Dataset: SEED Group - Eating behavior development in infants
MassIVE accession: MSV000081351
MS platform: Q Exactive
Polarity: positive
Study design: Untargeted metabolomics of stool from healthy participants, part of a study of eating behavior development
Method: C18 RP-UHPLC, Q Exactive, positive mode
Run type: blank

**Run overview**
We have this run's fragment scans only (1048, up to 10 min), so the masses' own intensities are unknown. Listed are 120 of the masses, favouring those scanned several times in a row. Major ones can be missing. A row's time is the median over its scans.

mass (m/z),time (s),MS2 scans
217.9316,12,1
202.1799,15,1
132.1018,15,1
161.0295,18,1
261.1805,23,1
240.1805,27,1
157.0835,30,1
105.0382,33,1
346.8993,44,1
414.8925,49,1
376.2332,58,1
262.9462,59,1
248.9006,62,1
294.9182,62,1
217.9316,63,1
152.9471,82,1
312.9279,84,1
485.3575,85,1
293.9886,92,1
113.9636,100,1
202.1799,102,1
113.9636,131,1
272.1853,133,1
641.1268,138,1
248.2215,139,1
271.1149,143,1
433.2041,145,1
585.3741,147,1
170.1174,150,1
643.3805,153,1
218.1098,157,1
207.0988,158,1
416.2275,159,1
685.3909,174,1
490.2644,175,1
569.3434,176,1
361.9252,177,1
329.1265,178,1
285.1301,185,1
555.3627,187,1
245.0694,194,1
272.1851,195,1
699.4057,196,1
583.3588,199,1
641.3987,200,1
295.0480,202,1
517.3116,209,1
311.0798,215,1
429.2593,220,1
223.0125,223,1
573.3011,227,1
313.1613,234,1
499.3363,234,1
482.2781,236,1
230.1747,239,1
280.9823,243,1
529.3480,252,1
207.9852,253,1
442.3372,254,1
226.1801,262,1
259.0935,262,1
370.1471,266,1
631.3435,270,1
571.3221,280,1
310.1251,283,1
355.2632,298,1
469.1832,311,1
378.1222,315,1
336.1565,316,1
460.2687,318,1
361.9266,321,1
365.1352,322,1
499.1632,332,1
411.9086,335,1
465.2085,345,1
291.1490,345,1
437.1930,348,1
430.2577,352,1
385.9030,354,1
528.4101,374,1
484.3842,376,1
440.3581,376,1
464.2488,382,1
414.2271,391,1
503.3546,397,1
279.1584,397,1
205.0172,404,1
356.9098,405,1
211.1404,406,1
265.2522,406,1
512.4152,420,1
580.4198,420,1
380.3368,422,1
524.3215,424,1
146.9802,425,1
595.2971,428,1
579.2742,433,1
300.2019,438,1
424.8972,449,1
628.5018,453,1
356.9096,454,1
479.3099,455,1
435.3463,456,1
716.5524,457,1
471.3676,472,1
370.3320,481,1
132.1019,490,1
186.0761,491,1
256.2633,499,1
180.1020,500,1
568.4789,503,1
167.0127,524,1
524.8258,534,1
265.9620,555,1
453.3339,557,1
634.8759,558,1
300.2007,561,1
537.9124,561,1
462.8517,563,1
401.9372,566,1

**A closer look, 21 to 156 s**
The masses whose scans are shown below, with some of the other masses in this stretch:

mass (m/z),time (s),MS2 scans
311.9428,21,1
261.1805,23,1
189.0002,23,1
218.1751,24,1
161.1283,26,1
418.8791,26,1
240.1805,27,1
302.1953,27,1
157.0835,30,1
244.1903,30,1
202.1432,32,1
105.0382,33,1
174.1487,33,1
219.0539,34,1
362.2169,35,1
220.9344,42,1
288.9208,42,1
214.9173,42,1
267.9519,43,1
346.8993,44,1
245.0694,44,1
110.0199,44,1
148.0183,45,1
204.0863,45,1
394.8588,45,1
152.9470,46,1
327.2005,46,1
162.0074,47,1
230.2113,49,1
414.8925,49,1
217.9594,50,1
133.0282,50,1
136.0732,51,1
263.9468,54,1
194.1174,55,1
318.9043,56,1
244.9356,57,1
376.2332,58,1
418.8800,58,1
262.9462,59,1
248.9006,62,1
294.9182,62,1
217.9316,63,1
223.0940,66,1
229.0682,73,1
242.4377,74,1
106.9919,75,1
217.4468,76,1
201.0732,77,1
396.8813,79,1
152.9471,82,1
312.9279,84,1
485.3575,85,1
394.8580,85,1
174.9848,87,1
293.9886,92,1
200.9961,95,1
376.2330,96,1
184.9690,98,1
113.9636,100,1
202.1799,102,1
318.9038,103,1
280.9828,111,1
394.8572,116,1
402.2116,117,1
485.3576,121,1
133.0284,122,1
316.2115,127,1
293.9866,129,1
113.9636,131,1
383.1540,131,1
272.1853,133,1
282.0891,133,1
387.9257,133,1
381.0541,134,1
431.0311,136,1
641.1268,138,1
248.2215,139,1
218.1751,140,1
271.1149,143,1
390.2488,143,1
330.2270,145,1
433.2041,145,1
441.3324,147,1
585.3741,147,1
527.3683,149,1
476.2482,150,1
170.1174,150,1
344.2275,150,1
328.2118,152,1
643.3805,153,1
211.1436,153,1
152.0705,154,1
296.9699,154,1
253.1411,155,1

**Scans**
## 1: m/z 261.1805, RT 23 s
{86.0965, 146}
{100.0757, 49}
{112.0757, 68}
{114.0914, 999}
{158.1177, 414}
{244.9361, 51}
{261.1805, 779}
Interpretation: Ion C12H25N2O4+, likely [M+H]+ of C12H24N2O4; structure open.
Peak assignments:
- 261.1805 = C12H25N2O4+ (precursor)
- 158.1177 = C8H16NO2+
- 114.0914 = C6H12NO+
- 112.0757 = C6H10NO+
- 100.0757 = C5H10NO+
- 86.0965 = C5H12N+

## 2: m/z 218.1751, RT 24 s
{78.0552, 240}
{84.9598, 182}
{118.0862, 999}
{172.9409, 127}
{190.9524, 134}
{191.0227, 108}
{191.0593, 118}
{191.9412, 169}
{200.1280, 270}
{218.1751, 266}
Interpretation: Ion C11H24NO3+, likely [M+H]+ of C11H23NO3; structure open.
Peak assignments:
- 218.1751 = C11H24NO3+ (precursor)
- 118.0862 = C5H12NO2+
- 78.0552 = C2H8NO2+

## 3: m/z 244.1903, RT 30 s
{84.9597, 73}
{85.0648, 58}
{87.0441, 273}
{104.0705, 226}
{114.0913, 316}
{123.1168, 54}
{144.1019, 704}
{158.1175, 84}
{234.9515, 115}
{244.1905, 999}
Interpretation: Ion C13H26NO3+, likely [M+H]+ of C13H25NO3; structure open. Likely class: Piperidines.
Possible structures for C13H25NO3 [M+H]+ (probability):
- 13% CC(=O)OCCN1C(C)(C)CC(O)CC1(C)C (in silico)
- 6% CC1(C)CC(O)CC(C)(C)N1CCCC(=O)O
- 81% none of these
Peak assignments:
- 244.1905 = C13H26NO3+ (precursor)
- 158.1175 = C8H16NO2+ (C5H10O lost)
- 144.1019 = C7H14NO2+
- 123.1168 = C9H15+
- 114.0913 = C6H12NO+
- 104.0705 = C4H10NO2+
- 87.0441 = C4H7O2+
- 85.0648 = C5H9O+

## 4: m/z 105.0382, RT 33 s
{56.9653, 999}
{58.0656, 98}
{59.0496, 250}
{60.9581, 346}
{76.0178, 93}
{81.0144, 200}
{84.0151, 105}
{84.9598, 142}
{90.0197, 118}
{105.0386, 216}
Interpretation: Small ions: 59.0496 C3H7O+.

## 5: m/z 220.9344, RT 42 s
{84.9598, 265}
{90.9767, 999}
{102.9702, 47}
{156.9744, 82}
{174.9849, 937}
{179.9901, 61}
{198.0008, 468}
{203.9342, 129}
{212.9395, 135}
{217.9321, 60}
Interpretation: Likely inorganic or metal-containing ion.

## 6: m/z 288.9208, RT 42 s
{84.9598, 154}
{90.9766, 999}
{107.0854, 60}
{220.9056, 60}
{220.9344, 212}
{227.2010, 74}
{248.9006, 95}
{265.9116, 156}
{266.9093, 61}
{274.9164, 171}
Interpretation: Likely inorganic or metal-containing ion.

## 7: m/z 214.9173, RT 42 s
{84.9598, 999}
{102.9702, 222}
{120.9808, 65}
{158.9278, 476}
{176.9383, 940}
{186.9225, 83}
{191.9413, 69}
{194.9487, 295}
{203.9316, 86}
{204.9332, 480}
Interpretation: Likely inorganic or metal-containing ion.

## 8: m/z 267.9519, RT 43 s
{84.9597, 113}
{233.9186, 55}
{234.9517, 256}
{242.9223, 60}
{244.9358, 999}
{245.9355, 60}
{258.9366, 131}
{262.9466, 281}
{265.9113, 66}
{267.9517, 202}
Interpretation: Likely inorganic or metal-containing ion.

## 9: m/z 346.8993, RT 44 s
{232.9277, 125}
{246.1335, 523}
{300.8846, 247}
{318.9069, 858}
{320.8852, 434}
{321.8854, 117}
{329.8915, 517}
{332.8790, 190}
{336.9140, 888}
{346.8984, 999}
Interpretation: Likely inorganic or metal-containing ion.

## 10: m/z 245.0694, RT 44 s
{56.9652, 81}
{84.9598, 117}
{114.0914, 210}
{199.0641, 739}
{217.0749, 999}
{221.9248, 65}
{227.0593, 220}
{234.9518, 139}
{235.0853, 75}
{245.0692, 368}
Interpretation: Likely metal adduct ion.

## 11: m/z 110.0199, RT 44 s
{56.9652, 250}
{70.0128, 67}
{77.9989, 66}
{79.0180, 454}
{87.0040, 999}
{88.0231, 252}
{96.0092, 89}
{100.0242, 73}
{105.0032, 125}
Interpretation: Likely inorganic or metal-containing ion. This scan alone may not settle the call.

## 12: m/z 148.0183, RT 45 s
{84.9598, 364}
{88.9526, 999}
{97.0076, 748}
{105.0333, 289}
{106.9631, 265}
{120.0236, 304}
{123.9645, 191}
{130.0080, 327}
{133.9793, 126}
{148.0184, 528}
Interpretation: Losses from the precursor: H2O to 130.0080, CO to 120.0236.

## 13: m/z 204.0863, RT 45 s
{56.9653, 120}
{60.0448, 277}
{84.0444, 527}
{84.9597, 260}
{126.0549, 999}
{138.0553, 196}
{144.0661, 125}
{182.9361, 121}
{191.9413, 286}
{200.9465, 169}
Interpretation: The ion is C8H14NO5+.
Peak assignments:
- 144.0661 = C6H10NO3+ (C2H4O2 lost)
- 138.0553 = C7H8NO2+
- 126.0549 = C6H8NO2+ (C2H6O3 lost)
- 84.0444 = C4H6NO+
- 60.0448 = C2H6NO+

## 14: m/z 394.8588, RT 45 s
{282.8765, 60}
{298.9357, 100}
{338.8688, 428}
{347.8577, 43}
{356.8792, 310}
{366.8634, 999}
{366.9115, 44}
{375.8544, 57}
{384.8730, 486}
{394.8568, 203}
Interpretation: Likely inorganic or metal-containing ion.

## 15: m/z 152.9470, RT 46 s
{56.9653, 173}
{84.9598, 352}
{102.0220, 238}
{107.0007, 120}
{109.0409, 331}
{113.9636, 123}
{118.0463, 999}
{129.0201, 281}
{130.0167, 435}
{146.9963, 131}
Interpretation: Not annotated.

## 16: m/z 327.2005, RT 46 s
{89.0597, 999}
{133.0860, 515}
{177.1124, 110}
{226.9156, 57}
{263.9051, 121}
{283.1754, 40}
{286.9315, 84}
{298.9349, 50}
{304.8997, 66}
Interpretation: Best structure, with high confidence: heptaethylene glycol, OCCOCCOCCOCCOCCOCCOCCO (C14H30O8, [M+H]+).
Possible structures for C14H30O8 [M+H]+ (probability):
- 95% heptaethylene glycol, OCCOCCOCCOCCOCCOCCOCCO
- 5% none of these
Peak assignments:
- 283.1754 = C12H27O7+ (C2H4O lost)
- 177.1124 = C8H17O4+ from *CCOCCOCCOCCO
- 133.0860 = C6H13O3+ from *CCOCCOCCO
- 89.0597 = C4H9O2+ from *CCOCCO

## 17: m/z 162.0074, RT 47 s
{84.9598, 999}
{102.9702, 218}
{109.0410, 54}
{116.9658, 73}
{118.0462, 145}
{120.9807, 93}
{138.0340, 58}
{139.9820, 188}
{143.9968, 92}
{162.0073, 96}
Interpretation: Likely magnesium adduct ion: MgC3H8NO3S+.

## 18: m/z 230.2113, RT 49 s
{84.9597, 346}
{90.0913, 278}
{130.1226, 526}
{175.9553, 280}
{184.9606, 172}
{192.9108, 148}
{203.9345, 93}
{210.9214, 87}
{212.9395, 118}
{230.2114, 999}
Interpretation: Ion C13H28NO2+, likely [M+H]+ of C13H27NO2; structure open.

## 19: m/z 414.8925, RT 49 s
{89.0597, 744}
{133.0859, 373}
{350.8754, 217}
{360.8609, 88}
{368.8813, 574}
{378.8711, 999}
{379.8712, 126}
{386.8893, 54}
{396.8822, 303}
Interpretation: Likely inorganic or metal-containing ion.

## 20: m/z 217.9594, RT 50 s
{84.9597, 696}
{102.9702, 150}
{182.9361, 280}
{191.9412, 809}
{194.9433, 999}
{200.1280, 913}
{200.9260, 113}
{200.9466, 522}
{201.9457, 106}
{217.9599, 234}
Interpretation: Likely inorganic or metal-containing ion.

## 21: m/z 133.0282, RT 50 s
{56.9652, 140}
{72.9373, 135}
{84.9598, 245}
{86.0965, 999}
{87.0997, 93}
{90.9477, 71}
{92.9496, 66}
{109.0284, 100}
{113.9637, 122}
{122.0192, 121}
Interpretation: Not annotated.

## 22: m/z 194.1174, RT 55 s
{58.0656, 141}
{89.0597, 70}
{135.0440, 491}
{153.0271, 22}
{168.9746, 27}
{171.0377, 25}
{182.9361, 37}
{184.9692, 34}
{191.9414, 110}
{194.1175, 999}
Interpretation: The ion is C11H16NO2+.
Possible structures for C11H16NO2 [M]+ (probability):
- 28% (4-carboxyphenyl)methyl-trimethylazanium, C[N+](C)(C)Cc1ccc(C(=O)O)cc1
- 72% none of these
Peak assignments:
- 194.1175 = C11H16NO2+ (precursor)
- 135.0440 = C8H7O2+ (C3H9N lost)
- 58.0656 = C3H8N+

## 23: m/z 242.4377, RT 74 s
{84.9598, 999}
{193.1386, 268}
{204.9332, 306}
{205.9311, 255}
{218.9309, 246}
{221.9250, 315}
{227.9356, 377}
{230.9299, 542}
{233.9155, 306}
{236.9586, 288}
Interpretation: No annotation.

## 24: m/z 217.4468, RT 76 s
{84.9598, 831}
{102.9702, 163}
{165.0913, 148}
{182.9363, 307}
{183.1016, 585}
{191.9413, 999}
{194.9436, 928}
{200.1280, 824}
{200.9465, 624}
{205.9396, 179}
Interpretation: Unknown.

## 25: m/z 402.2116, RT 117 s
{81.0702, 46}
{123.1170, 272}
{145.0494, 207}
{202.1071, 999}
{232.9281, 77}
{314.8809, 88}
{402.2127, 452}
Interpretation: Ion C19H32NO8+, likely [M+H]+ of C19H31NO8; structure open.
Possible structures for C19H31NO8 [M+H]+ (probability):
- 22% CC1(C)CC(OC(=O)CCC(=O)O)CC(C)(C)N1CCOC(=O)CCC(=O)O (in silico)
- 78% none of these
Peak assignments:
- 402.2127 = C19H32NO8+ (precursor)
- 202.1071 = C9H16NO4+
- 145.0494 = C6H9O4+
- 123.1170 = C9H15+
- 81.0702 = C6H9+

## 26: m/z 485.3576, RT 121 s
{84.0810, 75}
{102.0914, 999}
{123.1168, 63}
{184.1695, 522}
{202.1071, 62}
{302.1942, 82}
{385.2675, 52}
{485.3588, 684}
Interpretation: Ion C26H49N2O6+, likely [M+H]+ of C26H48N2O6; structure open.
Possible structures for C26H48N2O6 [M+H]+ (probability):
- 49% CC1(C)CC(OC(=O)CCC(=O)OC2CC(C)(C)N(CCO)C(C)(C)C2)CC(C)(C)N1CCO
- 5% CCON1C(C)(C)CC(OC(=O)CCC(=O)OC2CC(C)(C)N(OCC)C(C)(C)C2)CC1(C)C
- 46% none of these
Peak assignments:
- 485.3588 = C26H49N2O6+ (precursor)
- 202.1071 = C9H16NO4+
- 184.1695 = C11H22NO+
- 123.1168 = C9H15+
- 102.0914 = C5H12NO+
- 84.0810 = C5H10N+

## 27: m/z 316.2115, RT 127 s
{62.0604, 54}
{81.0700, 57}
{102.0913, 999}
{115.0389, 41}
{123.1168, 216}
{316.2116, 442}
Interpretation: Ion C16H30NO5+, likely [M+H]+ of C16H29NO5; structure open. Likely class: Fatty Acyls.
Possible structures for C16H29NO5 [M+H]+ (probability):
- 11% COC(=O)CCC(=O)OCCN1C(C)(C)CC(O)CC1(C)C
- 3% CC1(C)CC(OC(=O)CCCC(=O)O)CC(C)(C)N1CCO (in silico)
- 3% COC(=O)CCC(=O)OC1CC(C)(C)N(CCO)C(C)(C)C1 (in silico)
- 83% none of these
Peak assignments:
- 316.2116 = C16H30NO5+ (precursor)
- 123.1168 = C9H15+
- 115.0389 = C5H7O3+
- 102.0913 = C5H12NO+
- 81.0700 = C6H9+
- 62.0604 = C2H8NO+

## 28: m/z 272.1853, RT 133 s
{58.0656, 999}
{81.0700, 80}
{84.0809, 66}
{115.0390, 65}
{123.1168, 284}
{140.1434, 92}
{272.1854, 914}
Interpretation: Ion C14H26NO4+, likely [M+H]+ of C14H25NO4; structure open. Likely class: Fatty Acyls.
Possible structures for C14H25NO4 [M+H]+ (probability):
- 25% COC(=O)CCC(=O)OC1CC(C)(C)NC(C)(C)C1
- 23% CC1(C)CC(OC(=O)CCCC(=O)O)CC(C)(C)N1
- 4% CC(CC(=O)OC1CC(C)(C)NC(C)(C)C1)C(=O)O
- 48% none of these
Peak assignments:
- 272.1854 = C14H26NO4+ (precursor)
- 140.1434 = C9H18N+
- 123.1168 = C9H15+
- 115.0390 = C5H7O3+
- 84.0809 = C5H10N+
- 81.0700 = C6H9+
- 58.0656 = C3H8N+

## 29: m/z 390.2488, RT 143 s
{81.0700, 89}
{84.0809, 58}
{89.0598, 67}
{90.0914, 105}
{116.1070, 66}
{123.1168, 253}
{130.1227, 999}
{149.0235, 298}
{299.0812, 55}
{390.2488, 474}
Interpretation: Tentative composition C19H36NO7+.
Peak assignments:
- 390.2488 = C19H36NO7+ (precursor)
- 149.0235 = C8H5O3+
- 130.1227 = C7H16NO+
- 123.1168 = C9H15+
- 116.1070 = C6H14NO+
- 90.0914 = C4H12NO+
- 89.0598 = C4H9O2+
- 84.0809 = C5H10N+
- 81.0700 = C6H9+

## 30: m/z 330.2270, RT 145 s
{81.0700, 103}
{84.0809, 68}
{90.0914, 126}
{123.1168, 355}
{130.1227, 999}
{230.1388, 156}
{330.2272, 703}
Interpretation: Ion C17H32NO5+, likely [M+H]+ of C17H31NO5; structure open.
Peak assignments:
- 330.2272 = C17H32NO5+ (precursor)
- 230.1388 = C11H20NO4+
- 130.1227 = C7H16NO+
- 123.1168 = C9H15+
- 90.0914 = C4H12NO+
- 84.0809 = C5H10N+
- 81.0700 = C6H9+

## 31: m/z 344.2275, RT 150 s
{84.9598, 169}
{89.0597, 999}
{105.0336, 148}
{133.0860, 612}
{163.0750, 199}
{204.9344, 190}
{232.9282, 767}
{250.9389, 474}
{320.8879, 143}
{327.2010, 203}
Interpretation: Best structure, with high confidence: heptaethylene glycol, OCCOCCOCCOCCOCCOCCOCCO (C14H30O8, [M+NH4]+).
Possible structures for C14H30O8 [M+NH4]+ (probability):
- 92% heptaethylene glycol, OCCOCCOCCOCCOCCOCCOCCO
- 8% none of these
Peak assignments:
- 327.2010 = C14H31O8+ (NH3 lost)
- 163.0750 = C10H11O2+
- 133.0860 = C6H13O3+ from *CCOCCOCCO
- 105.0336 = C7H5O+
- 89.0597 = C4H9O2+ from *CCOCCO

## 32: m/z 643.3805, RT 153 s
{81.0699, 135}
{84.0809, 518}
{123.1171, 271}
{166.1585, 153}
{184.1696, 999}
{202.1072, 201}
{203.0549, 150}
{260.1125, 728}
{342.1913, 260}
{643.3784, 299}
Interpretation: Small ions: 166.1585 C11H20N+, 123.1171 C9H15+, 84.0809 C5H10N+, 81.0699 C6H9+. Commonly read as 84.0809 (lysine or pipecolate immonium), though other structures fit.

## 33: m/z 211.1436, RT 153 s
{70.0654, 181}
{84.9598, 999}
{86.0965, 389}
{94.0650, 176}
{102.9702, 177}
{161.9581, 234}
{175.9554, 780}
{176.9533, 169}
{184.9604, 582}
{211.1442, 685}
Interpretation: Tentative composition C11H19N2O2+. This scan alone may not settle the call. Much of the strong signal is not assigned to this ion.

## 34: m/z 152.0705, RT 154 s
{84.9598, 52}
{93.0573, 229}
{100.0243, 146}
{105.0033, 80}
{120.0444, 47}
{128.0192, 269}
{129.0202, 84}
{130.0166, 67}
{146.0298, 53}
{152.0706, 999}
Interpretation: Ion C8H10NO2+, likely [M+H]+ of C8H9NO2; structure open.

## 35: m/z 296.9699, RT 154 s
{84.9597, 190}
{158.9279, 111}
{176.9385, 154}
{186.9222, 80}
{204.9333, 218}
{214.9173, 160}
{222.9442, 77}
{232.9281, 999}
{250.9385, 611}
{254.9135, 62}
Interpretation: Likely inorganic or metal-containing ion.

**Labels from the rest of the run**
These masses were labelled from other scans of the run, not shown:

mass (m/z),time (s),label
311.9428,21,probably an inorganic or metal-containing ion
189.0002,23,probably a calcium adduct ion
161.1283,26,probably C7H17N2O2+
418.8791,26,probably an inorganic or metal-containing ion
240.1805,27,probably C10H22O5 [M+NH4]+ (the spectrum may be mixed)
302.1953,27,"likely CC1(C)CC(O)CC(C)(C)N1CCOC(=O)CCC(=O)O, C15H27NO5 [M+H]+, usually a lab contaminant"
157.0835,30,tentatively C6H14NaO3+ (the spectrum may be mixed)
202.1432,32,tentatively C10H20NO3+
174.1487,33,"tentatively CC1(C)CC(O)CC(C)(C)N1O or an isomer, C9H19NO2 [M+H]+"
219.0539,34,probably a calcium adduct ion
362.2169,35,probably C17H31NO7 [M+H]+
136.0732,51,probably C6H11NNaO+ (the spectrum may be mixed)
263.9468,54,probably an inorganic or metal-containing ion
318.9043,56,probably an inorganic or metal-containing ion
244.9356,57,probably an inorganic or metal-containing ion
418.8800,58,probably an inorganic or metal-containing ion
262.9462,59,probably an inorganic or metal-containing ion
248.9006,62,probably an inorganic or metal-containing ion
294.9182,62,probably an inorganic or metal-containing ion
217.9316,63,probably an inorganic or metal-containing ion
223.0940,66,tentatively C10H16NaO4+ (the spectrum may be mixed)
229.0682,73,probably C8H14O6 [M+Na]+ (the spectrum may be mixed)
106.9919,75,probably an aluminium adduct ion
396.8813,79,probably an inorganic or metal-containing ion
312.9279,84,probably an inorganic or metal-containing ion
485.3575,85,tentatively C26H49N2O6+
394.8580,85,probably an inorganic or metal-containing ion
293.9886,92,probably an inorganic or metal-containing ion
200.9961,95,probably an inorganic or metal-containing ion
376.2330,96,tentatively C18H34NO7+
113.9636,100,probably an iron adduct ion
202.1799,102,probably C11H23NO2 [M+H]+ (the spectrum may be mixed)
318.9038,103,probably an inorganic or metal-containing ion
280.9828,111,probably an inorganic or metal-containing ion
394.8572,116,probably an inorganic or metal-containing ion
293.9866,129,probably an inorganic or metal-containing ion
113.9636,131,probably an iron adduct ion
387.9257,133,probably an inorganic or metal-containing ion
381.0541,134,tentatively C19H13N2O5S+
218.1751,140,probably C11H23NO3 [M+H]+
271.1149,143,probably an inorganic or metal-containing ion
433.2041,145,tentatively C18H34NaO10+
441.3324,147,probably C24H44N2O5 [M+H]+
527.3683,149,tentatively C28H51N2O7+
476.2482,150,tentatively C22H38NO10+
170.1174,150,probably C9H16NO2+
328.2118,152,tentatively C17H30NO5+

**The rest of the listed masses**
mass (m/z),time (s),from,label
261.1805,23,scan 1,probably C12H24N2O4 [M+H]+
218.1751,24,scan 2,probably C11H23NO3 [M+H]+
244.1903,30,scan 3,probably C13H25NO3 [M+H]+
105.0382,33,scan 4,no label
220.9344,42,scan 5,probably an inorganic or metal-containing ion
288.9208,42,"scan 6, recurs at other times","probably an inorganic or metal-containing ion (perhaps background, or a peak's tail)"
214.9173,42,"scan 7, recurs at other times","probably an inorganic or metal-containing ion (perhaps background, or a peak's tail)"
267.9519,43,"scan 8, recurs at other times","probably an inorganic or metal-containing ion (perhaps background, or a peak's tail)"
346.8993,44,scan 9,probably an inorganic or metal-containing ion
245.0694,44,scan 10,probably a metal adduct ion
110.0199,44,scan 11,probably an inorganic or metal-containing ion
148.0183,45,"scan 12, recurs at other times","no label (perhaps background, or a peak's tail)"
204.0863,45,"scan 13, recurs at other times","C8H14NO5+ (perhaps background, or a peak's tail)"
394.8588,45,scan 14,probably an inorganic or metal-containing ion
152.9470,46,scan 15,no label
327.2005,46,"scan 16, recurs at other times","heptaethylene glycol, C14H30O8 [M+H]+, usually a lab contaminant (perhaps background, or a peak's tail)"
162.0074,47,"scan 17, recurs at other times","probably a magnesium adduct ion (perhaps background, or a peak's tail)"
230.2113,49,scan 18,probably C13H27NO2 [M+H]+
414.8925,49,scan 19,probably an inorganic or metal-containing ion
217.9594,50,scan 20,probably an inorganic or metal-containing ion
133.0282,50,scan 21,no label
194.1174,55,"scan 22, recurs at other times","C11H16NO2+ (perhaps background, or a peak's tail)"
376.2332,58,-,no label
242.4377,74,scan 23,no label
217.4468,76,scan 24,no label
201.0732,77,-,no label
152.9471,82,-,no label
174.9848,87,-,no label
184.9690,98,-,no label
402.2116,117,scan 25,probably C19H31NO8 [M+H]+
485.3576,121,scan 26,probably C26H48N2O6 [M+H]+
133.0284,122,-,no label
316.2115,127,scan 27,probably C16H29NO5 [M+H]+
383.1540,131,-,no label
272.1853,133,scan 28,probably C14H25NO4 [M+H]+
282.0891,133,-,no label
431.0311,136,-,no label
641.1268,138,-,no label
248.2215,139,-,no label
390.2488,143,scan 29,tentatively C19H36NO7+
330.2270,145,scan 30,probably C17H31NO5 [M+H]+
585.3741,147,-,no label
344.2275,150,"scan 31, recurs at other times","heptaethylene glycol, C14H30O8 [M+NH4]+, usually a lab contaminant (perhaps background, or a peak's tail)"
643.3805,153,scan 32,no label
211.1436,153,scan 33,tentatively C11H19N2O2+ (the spectrum may be mixed)
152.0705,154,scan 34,probably C8H9NO2 [M+H]+
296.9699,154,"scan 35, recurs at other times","probably an inorganic or metal-containing ion (perhaps background, or a peak's tail)"
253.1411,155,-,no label